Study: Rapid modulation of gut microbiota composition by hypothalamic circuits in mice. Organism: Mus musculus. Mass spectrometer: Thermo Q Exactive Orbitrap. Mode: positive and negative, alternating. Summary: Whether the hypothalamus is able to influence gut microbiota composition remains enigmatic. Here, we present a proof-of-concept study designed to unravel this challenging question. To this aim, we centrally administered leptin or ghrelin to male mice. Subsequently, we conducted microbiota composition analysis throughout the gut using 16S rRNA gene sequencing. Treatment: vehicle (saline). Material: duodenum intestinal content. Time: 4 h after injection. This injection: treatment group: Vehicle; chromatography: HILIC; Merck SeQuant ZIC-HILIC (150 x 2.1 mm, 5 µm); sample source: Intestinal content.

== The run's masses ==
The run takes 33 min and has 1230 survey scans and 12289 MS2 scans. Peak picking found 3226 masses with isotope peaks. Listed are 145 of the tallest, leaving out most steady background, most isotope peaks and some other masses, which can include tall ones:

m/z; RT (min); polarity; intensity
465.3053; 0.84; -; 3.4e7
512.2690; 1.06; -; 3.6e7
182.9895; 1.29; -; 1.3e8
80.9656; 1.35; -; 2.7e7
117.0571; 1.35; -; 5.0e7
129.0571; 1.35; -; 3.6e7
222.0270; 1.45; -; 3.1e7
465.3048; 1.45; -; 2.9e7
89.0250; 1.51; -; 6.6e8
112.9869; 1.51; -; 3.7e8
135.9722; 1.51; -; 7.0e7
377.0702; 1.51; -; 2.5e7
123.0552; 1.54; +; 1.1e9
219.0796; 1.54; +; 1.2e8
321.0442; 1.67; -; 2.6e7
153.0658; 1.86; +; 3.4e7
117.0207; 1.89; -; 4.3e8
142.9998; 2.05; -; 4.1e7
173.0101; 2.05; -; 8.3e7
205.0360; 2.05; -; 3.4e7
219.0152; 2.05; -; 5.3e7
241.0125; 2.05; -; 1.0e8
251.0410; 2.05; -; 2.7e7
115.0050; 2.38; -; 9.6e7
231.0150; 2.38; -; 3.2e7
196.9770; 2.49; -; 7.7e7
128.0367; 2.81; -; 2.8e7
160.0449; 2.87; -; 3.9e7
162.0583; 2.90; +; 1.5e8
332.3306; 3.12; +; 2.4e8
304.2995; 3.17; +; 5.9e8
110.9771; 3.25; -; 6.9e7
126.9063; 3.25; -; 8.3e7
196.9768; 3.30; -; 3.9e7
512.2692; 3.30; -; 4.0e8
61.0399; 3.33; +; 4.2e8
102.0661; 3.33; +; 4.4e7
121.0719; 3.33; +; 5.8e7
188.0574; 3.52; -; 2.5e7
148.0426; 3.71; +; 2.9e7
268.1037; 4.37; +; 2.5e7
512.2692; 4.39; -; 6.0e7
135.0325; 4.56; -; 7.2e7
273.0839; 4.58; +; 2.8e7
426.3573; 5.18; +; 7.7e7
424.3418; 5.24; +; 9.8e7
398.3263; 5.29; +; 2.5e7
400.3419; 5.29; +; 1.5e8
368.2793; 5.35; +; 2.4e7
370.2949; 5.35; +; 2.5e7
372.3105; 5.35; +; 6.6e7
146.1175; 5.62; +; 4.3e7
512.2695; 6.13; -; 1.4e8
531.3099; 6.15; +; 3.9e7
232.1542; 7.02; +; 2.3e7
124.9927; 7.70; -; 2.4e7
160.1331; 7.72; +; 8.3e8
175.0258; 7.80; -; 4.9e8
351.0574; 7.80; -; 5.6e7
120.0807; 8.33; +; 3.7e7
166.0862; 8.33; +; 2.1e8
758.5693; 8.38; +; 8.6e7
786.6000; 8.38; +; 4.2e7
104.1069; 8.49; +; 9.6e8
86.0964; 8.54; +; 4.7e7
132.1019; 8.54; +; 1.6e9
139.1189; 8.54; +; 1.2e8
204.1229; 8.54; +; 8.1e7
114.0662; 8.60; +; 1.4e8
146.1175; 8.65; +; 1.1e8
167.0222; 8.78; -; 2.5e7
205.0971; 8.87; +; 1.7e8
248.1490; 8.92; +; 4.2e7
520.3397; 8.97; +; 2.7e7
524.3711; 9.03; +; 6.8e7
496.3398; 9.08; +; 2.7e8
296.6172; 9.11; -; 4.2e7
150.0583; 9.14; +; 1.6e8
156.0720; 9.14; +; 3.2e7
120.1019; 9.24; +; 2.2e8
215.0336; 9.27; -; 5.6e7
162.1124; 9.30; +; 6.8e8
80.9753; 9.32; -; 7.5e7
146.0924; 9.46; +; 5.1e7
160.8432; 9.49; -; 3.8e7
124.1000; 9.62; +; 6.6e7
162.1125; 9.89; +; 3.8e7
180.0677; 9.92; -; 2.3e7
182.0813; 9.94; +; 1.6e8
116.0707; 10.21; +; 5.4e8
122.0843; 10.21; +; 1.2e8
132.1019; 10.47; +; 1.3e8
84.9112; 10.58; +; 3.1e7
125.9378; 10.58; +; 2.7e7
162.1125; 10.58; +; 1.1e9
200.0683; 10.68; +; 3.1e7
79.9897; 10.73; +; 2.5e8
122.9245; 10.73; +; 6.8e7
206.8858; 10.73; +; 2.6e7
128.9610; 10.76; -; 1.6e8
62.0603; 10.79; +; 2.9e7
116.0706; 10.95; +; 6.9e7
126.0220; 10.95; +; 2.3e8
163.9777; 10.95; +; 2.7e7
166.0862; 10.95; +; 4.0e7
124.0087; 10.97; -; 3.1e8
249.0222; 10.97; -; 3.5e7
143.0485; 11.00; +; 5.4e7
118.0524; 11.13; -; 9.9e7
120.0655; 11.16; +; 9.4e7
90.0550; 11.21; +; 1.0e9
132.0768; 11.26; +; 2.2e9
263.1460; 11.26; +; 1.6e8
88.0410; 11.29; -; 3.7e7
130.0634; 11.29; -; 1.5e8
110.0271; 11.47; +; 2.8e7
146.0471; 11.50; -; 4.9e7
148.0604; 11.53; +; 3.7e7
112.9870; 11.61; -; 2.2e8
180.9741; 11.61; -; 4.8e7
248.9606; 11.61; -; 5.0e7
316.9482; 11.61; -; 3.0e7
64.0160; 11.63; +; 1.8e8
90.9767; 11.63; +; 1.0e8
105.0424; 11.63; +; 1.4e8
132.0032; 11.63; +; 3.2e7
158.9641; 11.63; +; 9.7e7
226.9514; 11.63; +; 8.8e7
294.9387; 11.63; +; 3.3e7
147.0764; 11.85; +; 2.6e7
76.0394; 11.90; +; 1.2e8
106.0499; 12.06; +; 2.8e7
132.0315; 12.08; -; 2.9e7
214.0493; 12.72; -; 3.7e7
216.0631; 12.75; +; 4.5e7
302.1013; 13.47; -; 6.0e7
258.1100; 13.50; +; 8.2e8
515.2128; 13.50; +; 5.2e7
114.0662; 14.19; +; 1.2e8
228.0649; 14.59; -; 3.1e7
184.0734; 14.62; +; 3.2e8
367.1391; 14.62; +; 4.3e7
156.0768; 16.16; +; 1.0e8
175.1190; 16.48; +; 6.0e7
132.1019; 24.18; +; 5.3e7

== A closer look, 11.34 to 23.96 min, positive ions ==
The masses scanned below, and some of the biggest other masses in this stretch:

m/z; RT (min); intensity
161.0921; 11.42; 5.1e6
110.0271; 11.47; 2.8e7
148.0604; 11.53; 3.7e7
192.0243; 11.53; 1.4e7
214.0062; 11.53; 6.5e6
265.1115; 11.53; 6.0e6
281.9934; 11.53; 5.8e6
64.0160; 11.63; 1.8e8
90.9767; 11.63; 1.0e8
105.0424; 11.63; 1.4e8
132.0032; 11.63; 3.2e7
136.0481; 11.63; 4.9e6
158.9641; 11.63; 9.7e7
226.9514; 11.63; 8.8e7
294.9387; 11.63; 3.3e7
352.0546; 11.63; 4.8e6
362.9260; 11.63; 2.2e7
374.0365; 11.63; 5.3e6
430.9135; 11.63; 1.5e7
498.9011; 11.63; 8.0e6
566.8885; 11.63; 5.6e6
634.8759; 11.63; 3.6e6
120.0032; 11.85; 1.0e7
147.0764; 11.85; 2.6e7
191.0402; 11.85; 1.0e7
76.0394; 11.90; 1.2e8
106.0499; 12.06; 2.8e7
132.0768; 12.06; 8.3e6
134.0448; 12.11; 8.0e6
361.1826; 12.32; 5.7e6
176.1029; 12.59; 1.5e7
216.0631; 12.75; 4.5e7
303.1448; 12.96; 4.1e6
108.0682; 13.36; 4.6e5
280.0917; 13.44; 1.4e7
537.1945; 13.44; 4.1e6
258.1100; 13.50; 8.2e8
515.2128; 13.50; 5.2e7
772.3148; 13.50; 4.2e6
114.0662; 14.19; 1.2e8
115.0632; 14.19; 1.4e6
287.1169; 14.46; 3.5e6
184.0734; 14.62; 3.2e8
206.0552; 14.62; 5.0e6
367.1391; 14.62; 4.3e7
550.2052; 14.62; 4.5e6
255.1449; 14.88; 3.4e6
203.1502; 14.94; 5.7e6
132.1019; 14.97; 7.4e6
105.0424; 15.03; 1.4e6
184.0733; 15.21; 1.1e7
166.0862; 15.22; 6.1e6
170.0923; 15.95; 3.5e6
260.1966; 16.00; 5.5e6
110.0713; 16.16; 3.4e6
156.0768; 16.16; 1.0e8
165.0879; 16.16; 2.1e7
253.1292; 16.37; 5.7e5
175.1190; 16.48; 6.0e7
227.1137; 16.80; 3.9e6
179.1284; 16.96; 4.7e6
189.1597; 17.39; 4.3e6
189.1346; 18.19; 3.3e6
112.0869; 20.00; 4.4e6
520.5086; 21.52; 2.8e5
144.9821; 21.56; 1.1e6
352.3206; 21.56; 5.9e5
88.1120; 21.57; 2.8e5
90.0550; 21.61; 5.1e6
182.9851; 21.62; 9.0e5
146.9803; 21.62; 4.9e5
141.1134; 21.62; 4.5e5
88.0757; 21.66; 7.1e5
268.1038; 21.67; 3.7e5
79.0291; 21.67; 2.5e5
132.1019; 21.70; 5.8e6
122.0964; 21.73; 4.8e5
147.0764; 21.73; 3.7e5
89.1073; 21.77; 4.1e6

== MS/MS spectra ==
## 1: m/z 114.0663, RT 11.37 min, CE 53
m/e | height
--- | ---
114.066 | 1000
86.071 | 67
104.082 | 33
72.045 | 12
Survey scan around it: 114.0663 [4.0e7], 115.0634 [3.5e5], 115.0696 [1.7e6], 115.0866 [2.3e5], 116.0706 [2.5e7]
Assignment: [M+H]+ of C4H7N3O, probably Creatinine, CN1CC(=O)NC1=N. Estimated probability 0.71.
Ranked candidates:
  Creatinine, CN1CC(=O)NC1=N as [M+H]+: 71%
  Creatine, CN(CC(=O)O)C(=N)N as [M+H-H2O]+: 5%
  not listed: 24%
Peaks:
  72.045 = C3H6NO+ (loss of CH2N2)
  86.071 = C3H8N3+ (loss of CO)
  114.066 = C4H8N3O+ precursor

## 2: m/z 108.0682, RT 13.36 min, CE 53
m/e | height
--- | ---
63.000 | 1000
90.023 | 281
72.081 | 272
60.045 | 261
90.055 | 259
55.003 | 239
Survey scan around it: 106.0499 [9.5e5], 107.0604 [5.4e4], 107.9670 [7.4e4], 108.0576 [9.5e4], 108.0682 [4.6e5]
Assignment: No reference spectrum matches. Formula: undetermined.

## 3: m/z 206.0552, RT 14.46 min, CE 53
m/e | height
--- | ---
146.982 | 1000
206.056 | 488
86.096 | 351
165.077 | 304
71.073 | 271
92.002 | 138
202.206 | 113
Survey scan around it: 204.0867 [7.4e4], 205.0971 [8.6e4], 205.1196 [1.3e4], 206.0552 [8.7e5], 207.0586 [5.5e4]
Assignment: [M+Na]+ of C5H14NO4P, probably Phosphocholine, C[N+](C)(C)CCOP(=O)([O-])O. Estimated probability 0.86. Likely class: Organic phosphoric acids and derivatives.
Ranked candidates for C5H14NO4P [M+Na]+:
  Phosphocholine, C[N+](C)(C)CCOP(=O)([O-])O: 86%
  not listed: 14%
Peaks:
  86.096 = C5H12N+
  146.982 = C2H5NaO4P+ (loss of C3H9N)
  206.056 = C5H14NNaO4P+ precursor

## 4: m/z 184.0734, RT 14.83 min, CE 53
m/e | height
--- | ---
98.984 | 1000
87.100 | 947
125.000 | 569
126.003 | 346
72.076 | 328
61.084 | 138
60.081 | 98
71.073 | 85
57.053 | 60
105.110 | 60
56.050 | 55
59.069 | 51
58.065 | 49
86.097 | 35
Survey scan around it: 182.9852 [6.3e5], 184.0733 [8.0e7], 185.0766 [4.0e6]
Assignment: This mass peaks at the same time as that of scan 3, and together they fit one molecule, C5H14NO4P, as [M+Na]+ there and [M+H]+ here. That would make the ion C5H15NO4P+.

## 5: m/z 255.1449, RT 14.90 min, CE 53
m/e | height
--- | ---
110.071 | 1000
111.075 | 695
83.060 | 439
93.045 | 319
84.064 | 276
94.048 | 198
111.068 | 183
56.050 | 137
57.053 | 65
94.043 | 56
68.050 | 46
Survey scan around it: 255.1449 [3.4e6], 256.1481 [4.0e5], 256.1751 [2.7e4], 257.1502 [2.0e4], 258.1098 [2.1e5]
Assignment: Tentatively valylhistidine, CC(C)C(N)C(=O)NC(Cc1cnc[nH]1)C(=O)O or a related isomer (C11H18N4O3, [M+H]+). Estimated probability 0.52.
Peaks:
  56.050 = C3H6N+
  68.050 = C4H6N+
  83.060 = C4H7N2+
  93.045 = C5H5N2+
  110.071 = C5H8N3+

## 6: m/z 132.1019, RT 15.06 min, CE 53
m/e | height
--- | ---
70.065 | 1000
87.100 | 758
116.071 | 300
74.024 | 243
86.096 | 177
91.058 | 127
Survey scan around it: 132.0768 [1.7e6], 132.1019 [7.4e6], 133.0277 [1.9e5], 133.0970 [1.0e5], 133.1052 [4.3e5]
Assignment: Tentatively Leucine, CC(C)CC(N)C(=O)O or a related isomer (C6H13NO2, [M+H]+). Estimated probability 0.55. Likely class: Carboxylic acids and derivatives.
Peaks:
  70.065 = C4H8N+ (loss of C2H6O2)
  74.024 = C2H4NO2+ (loss of C4H10)
  86.096 = C5H12N+ (loss of CH2O2)
  116.071 = C5H10NO2+ (loss of CH4)

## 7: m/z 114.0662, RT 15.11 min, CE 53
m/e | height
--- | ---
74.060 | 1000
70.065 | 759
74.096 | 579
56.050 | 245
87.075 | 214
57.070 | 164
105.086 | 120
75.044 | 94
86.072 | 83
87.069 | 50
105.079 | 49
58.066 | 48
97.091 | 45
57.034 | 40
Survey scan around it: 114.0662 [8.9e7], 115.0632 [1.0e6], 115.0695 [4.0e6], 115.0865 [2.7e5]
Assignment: Composition C4H8N3O+; not identified further. This scan alone may not settle the call.

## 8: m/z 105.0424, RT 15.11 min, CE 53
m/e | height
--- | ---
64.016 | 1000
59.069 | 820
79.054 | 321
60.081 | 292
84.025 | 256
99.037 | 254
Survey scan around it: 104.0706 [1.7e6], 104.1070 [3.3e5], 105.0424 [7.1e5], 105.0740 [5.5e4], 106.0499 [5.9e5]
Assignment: Composition C4H6N2Na+; not identified further. Another ion of the same compound would help confirm this.

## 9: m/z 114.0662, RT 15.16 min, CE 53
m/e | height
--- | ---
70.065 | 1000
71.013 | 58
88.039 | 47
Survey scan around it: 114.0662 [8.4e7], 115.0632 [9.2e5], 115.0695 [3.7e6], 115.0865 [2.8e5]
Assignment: Composition C4H8N3O+; not identified further. May be an in-source fragment.

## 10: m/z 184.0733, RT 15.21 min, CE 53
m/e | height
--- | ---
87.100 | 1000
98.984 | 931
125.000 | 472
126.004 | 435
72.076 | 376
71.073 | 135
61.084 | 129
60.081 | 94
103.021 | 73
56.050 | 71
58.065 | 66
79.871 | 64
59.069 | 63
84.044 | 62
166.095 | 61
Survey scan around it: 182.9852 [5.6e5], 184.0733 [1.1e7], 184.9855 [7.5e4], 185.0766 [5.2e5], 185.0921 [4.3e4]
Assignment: Composition C5H15NO4P+; not identified further. Much of the strong signal is not assigned to this ion.

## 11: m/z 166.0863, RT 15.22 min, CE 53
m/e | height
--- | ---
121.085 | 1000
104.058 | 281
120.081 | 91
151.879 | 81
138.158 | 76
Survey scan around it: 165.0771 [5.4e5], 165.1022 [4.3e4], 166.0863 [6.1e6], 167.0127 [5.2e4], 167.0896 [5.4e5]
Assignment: Ion formula probably C9H12NO2+. Much of the strong signal is not assigned to this ion.

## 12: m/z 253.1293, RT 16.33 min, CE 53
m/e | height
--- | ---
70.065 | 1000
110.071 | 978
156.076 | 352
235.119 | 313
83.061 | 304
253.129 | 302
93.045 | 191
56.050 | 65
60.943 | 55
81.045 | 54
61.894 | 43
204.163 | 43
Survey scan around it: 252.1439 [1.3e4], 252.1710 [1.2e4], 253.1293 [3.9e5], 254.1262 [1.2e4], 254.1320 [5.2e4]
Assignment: Likely Pro-His, O=C(O)C(Cc1cnc[nH]1)NC(=O)C1CCCN1 or a close isomer (C11H16N4O3, [M+H]+). Estimated probability 0.77. Likely class: Carboxylic acids and derivatives.
Peaks:
  56.050 = C3H6N+
  70.065 = C4H8N+
  81.045 = C4H5N2+
  83.061 = C4H7N2+
  93.045 = C5H5N2+
  110.071 = C5H8N3+
  156.076 = C6H10N3O2+ (loss of C5H7NO)
  235.119 = C11H15N4O2+ (loss of H2O)
  253.129 = C11H17N4O3+ precursor

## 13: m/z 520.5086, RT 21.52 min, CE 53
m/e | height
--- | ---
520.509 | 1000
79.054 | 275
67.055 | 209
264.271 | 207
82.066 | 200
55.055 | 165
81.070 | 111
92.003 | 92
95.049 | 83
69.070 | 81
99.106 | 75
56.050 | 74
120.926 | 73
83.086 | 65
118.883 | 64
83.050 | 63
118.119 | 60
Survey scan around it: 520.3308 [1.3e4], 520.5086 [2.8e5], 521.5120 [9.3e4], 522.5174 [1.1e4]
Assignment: Tentatively the lipid Cer 34:1;O2 (C34H67NO3, [M+H-H2O]+). Estimated probability 0.64.
Peaks:
  55.055 = C4H7+
  56.050 = C3H6N+
  67.055 = C5H7+
  69.070 = C5H9+
  79.054 = C6H7+
  81.070 = C6H9+
  82.066 = C5H8N+
  83.050 = C5H7O+
  83.086 = C6H11+
  95.049 = C6H7O+
  520.509 = C34H66NO2+ precursor

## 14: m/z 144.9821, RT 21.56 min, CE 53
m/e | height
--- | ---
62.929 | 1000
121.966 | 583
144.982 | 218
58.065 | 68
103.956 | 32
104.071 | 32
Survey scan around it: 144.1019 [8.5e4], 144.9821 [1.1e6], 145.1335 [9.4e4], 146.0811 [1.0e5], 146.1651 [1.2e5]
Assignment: Likely inorganic or metal-containing ion. Estimated probability 0.80.

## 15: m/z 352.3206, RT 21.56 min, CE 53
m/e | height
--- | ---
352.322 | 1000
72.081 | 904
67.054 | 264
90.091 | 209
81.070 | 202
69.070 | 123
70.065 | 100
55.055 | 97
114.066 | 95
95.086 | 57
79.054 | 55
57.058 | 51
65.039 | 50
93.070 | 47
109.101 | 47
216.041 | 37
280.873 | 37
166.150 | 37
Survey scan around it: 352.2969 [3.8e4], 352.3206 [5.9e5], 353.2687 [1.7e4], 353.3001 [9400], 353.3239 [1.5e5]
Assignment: Tentatively 2-(dimethylamino)ethyl (9Z,12Z)-octadeca-9,12-dienoate, CCCCCC=CCC=CCCCCCCCC(=O)OCCN(C)C or a related isomer (C22H41NO2, [M+H]+). Estimated probability 0.55. Likely class: Fatty Acyls.
Peaks:
  55.055 = C4H7+
  65.039 = C5H5+
  67.054 = C5H7+
  69.070 = C5H9+
  70.065 = C4H8N+
  72.081 = C4H10N+
  79.054 = C6H7+
  81.070 = C6H9+
  90.091 = C4H12NO+
  93.070 = C7H9+
  95.086 = C7H11+
  109.101 = C8H13+
  352.322 = C22H42NO2+ precursor

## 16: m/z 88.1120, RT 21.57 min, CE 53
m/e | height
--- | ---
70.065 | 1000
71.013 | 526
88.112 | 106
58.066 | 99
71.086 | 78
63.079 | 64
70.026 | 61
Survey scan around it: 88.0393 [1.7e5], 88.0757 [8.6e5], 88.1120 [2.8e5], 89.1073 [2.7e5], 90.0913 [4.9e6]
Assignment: Composition C5H14N+; not identified further. The spectrum may be mixed.

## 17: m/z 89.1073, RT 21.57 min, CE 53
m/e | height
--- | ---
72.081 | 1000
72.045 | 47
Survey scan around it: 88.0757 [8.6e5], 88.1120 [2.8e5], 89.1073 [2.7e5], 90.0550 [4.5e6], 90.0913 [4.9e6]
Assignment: Likely formula C4H12N2 ([M+H]+, ion C4H13N2+). Estimated probability 0.75.
Ranked candidates for C4H12N2 [M+H]+:
  Putrescine, NCCCCN: 16%
  N-Ethylethylenediamine, CCNCCN: 4%
  1,1-Dimethylethylenediamine, CN(C)CCN: 4%
  3-aminopropyl(methanidyl)azanium, [CH2-][NH2+]CCCN: 3%
  not listed: 73%
Peaks:
  72.081 = C4H10N+ (loss of NH3)

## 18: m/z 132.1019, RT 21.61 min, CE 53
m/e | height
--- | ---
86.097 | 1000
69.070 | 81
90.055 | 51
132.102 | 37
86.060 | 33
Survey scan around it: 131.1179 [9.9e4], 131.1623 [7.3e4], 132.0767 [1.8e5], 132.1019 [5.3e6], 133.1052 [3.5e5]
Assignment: Tentatively Isoleucine, CCC(C)C(N)C(=O)O or a related isomer (C6H13NO2, [M+H]+). Estimated probability 0.52. Likely class: Carboxylic acids and derivatives.
Ranked candidates for C6H13NO2 [M+H]+:
  Isoleucine, CCC(C)C(N)C(=O)O: 34%
  Leucine, CC(C)CC(N)C(=O)O: 9%
  Norleucine, CCCCC(N)C(=O)O: 3%
  not listed: 54%
Peaks:
  69.070 = C5H9+ (loss of CH5NO2)
  86.097 = C5H12N+ (loss of CH2O2)
  90.055 = C3H8NO2+ (loss of C3H6)
  132.102 = C6H14NO2+ precursor

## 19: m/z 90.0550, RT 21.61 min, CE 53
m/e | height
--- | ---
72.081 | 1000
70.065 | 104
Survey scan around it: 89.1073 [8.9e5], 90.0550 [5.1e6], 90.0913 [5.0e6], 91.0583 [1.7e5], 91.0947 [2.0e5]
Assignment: Composition C3H8NO2+; not identified further. Much of the strong signal is not assigned to this ion. The spectrum may be mixed.

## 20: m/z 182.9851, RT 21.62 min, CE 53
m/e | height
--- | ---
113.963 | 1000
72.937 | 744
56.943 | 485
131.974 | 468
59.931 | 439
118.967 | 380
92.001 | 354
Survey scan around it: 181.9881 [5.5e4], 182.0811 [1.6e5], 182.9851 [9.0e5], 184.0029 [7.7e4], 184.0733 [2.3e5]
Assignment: Likely inorganic or metal-containing ion. Estimated probability 0.80.

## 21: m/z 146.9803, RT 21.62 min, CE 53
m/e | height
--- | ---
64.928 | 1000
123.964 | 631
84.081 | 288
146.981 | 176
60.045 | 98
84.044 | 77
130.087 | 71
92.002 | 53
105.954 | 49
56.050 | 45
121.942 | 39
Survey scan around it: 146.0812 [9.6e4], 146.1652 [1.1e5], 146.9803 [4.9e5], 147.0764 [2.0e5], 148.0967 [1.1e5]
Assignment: Likely inorganic or metal-containing ion. Estimated probability 0.80.

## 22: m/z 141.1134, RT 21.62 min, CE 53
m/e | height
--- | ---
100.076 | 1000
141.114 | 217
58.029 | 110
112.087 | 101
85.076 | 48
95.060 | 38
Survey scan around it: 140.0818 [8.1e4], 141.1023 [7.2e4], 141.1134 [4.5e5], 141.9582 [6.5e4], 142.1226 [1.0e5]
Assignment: Composition C6H13N4+; not identified further.

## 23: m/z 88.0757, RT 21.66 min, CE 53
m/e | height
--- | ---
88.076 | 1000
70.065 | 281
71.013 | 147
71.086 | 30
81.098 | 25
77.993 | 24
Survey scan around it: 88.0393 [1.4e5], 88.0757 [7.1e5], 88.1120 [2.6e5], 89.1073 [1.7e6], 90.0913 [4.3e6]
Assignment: Likely formula C4H9NO ([M+H]+, ion C4H10NO+). Estimated probability 0.85.
Ranked candidates for C4H9NO [M+H]+:
  2-(1-Aziridinyl)ethanol, OCCN1CC1: 26%
  3-aminobut-3-en-2-ol, C=C(N)C(C)O: 6%
  (1-methylaziridin-2-yl)methanol, CN1CC1CO: 4%
  not listed: 64%
Peaks:
  70.065 = C4H8N+ (loss of H2O)
  88.076 = C4H10NO+ precursor

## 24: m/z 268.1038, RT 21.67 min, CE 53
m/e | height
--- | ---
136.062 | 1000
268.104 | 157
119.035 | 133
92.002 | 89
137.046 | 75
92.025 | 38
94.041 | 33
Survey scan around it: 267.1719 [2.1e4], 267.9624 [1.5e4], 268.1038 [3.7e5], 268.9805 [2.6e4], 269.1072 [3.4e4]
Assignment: [M+H]+ of C10H13N5O4, probably Adenosine, Nc1ncnc2c1ncn2C1OC(CO)C(O)C1O. Estimated probability 0.84. Likely class: Purine nucleosides.
Ranked candidates for C10H13N5O4 [M+H]+:
  Adenosine, Nc1ncnc2c1ncn2C1OC(CO)C(O)C1O: 84%
  not listed: 16%
Peaks:
  119.035 = C5H3N4+
  136.062 = C5H6N5+ protonated adenine
  137.046 = C5H5N4O+
  268.104 = C10H14N5O4+ precursor

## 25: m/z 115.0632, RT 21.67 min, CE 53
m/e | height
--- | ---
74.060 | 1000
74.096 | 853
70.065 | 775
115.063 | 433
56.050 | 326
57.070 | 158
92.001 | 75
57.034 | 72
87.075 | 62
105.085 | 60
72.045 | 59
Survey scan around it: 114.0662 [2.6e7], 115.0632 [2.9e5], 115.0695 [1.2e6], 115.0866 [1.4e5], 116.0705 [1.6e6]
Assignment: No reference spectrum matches. Formula: undetermined. Small ions: 74.060 C3H8NO+, 72.045 C3H6NO+, 70.065 C4H8N+, 57.070 C4H9+, 57.034 C3H5O+, 56.050 C3H6N+. Possible markers: 70.065 (proline immonium). The spectrum may be mixed.

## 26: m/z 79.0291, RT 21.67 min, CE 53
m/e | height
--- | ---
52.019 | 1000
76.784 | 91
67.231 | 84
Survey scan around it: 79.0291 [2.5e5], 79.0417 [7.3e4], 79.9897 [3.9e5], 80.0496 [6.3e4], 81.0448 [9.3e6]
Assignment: Likely formula C4H2N2 ([M+H]+, ion C4H3N2+). This scan alone may not settle the call. Estimated probability 0.84.
Peaks:
  52.019 = C3H2N+ (loss of HCN)

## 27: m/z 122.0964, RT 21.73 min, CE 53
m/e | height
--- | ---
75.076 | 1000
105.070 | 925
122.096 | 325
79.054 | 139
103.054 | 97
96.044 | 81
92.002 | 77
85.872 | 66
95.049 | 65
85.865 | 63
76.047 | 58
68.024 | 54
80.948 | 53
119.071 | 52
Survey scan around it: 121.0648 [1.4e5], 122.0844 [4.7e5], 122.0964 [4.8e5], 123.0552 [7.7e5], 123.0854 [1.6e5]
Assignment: Composition C8H12N+; not identified further. This scan alone may not settle the call. Estimated probability 0.97. The spectrum may be mixed.
Peaks:
  79.054 = C6H7+ (loss of C2H5N)
  105.070 = C8H9+ (loss of NH3)
  122.096 = C8H12N+ precursor

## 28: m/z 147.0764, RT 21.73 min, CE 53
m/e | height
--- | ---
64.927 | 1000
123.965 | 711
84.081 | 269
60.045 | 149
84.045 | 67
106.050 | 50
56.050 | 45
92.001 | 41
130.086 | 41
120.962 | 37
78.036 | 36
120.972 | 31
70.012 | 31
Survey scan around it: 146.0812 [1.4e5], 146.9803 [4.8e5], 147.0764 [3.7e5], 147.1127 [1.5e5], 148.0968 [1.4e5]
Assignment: Composition C5H11N2O3+; not identified further. Much of the strong signal is not assigned to this ion. The spectrum may be mixed.

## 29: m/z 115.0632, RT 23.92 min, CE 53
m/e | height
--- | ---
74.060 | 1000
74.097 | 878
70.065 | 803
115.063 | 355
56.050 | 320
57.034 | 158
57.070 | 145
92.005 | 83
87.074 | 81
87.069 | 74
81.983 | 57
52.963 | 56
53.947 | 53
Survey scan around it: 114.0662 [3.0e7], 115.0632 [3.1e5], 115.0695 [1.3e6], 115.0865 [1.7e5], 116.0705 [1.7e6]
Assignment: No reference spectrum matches. Formula: undetermined. Small ions: 74.060 C3H8NO+, 70.065 C4H8N+, 57.070 C4H9+, 57.034 C3H5O+, 56.050 C3H6N+. Possible markers: 70.065 (proline immonium). The spectrum may be mixed.

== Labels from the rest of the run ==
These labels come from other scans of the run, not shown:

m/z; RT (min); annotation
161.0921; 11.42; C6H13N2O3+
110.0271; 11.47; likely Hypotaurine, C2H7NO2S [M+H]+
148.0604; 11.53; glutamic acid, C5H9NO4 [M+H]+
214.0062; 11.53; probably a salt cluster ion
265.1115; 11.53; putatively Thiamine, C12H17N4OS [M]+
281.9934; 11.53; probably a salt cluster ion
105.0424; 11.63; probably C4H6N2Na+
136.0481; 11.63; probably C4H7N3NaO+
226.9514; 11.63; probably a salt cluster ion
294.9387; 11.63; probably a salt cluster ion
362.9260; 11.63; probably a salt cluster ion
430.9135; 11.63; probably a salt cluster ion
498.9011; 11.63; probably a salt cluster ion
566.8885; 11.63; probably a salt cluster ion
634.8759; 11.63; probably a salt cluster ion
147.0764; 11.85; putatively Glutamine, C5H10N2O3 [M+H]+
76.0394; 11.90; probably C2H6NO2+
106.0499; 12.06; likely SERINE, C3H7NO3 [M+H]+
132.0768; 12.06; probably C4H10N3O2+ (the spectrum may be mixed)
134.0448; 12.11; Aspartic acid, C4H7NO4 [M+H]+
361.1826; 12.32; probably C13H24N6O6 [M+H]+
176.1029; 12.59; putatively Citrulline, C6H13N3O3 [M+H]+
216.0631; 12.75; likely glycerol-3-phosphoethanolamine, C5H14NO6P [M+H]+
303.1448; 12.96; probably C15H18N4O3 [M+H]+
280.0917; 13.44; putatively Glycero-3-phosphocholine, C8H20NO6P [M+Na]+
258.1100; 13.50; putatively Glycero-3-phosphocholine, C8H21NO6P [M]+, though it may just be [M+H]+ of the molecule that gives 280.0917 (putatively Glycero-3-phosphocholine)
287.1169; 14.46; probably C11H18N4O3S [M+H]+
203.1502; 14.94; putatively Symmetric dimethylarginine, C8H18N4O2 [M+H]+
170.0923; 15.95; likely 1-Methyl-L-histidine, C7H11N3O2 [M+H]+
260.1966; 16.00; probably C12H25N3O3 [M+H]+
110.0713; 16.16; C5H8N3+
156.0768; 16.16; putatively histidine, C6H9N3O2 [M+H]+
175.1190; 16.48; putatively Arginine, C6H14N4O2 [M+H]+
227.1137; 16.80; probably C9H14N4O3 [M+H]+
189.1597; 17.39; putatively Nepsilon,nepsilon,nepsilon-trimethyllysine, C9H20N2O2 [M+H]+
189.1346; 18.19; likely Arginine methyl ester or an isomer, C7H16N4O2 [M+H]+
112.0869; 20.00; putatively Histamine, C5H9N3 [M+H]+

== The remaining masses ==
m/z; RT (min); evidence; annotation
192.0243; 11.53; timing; probably [M+2Na-H]+ of the molecule that gives 148.0604 (glutamic acid)
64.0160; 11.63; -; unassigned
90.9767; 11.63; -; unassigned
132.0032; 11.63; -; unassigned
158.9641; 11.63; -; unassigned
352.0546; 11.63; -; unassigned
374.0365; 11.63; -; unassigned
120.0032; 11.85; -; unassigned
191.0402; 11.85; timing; probably [M+2Na-H]+ of the molecule that gives 147.0764 (putatively Glutamine)
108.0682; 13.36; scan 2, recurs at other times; unassigned (perhaps background, or a peak's tail)
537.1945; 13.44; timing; probably [2M+Na]+ of the molecule that gives 280.0917 (putatively Glycero-3-phosphocholine)
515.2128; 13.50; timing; probably [2M+H]+ of the molecule that gives 280.0917 (putatively Glycero-3-phosphocholine)
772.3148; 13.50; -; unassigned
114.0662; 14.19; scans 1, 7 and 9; likely Creatinine, C4H7N3O [M+H]+
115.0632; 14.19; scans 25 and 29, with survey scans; probably an isotope peak of 114.0662
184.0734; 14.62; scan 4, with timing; probably [M+H]+ of the molecule that gives 206.0552 (likely Phosphocholine)
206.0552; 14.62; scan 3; likely Phosphocholine, C5H14NO4P [M+Na]+
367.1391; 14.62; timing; probably [2M+H]+ of the molecule that gives 206.0552 (likely Phosphocholine)
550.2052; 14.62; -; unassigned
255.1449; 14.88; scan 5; tentatively valylhistidine or an isomer, C11H18N4O3 [M+H]+
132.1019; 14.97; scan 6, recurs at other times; tentatively Leucine or an isomer, C6H13NO2 [M+H]+ (perhaps background, or a peak's tail)
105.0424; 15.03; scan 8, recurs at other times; probably C4H6N2Na+ (perhaps background, or a peak's tail)
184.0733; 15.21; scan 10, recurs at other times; probably C5H15NO4P+ (the spectrum may be mixed) (perhaps background, or a peak's tail)
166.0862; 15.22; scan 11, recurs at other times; tentatively C9H12NO2+ (the spectrum may be mixed) (perhaps background, or a peak's tail)
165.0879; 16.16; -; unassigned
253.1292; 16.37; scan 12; likely Pro-His or an isomer, C11H16N4O3 [M+H]+
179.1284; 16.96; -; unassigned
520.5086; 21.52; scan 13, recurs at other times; tentatively Cer 34:1;O2, C34H67NO3 [M+H-H2O]+ (perhaps background, or a peak's tail)
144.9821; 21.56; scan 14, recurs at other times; probably an inorganic or metal-containing ion (perhaps background, or a peak's tail)
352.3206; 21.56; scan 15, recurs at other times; tentatively 2-(dimethylamino)ethyl (9Z,12Z)-octadeca-9,12-dienoate or an isomer, C22H41NO2 [M+H]+ (perhaps background, or a peak's tail)
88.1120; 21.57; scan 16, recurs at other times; probably C5H14N+ (the spectrum may be mixed) (perhaps background, or a peak's tail)
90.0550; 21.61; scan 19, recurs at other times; probably C3H8NO2+ (the spectrum may be mixed) (perhaps background, or a peak's tail)
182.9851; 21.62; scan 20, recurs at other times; probably an inorganic or metal-containing ion (perhaps background, or a peak's tail)
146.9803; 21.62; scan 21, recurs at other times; probably an inorganic or metal-containing ion (perhaps background, or a peak's tail)
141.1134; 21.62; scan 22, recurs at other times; probably C6H13N4+ (perhaps background, or a peak's tail)
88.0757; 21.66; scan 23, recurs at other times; probably C4H9NO [M+H]+ (perhaps background, or a peak's tail)
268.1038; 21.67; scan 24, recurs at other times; likely Adenosine, C10H13N5O4 [M+H]+ (perhaps background, or a peak's tail)
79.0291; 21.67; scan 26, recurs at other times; probably C4H2N2 [M+H]+ (perhaps background, or a peak's tail)
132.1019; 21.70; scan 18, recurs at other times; tentatively Isoleucine or an isomer, C6H13NO2 [M+H]+ (perhaps background, or a peak's tail)
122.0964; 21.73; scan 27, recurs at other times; probably C8H12N+ (the spectrum may be mixed) (perhaps background, or a peak's tail)
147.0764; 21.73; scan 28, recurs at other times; probably C5H11N2O3+ (the spectrum may be mixed) (perhaps background, or a peak's tail)
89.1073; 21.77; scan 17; probably C4H12N2 [M+H]+

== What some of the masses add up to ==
- At 11.53 min, 2 masses probably come from one molecule, glutamic acid (C5H9NO4): 148.0604 [M+H]+ and 192.0243 [M+2Na-H]+.
- At 11.85 min, 2 masses probably come from one molecule, putatively Glutamine (C5H10N2O3): 147.0764 [M+H]+ and 191.0402 [M+2Na-H]+.
- At 13.44 min, 3 masses probably come from one molecule, putatively Glycero-3-phosphocholine (C8H20NO6P): 280.0917 [M+Na]+, 515.2128 [2M+H]+ and 537.1945 [2M+Na]+.
- At 14.62 min, 3 masses probably come from one molecule, likely Phosphocholine (C5H14NO4P): 206.0552 [M+Na]+, 184.0734 [M+H]+ and 367.1391 [2M+H]+.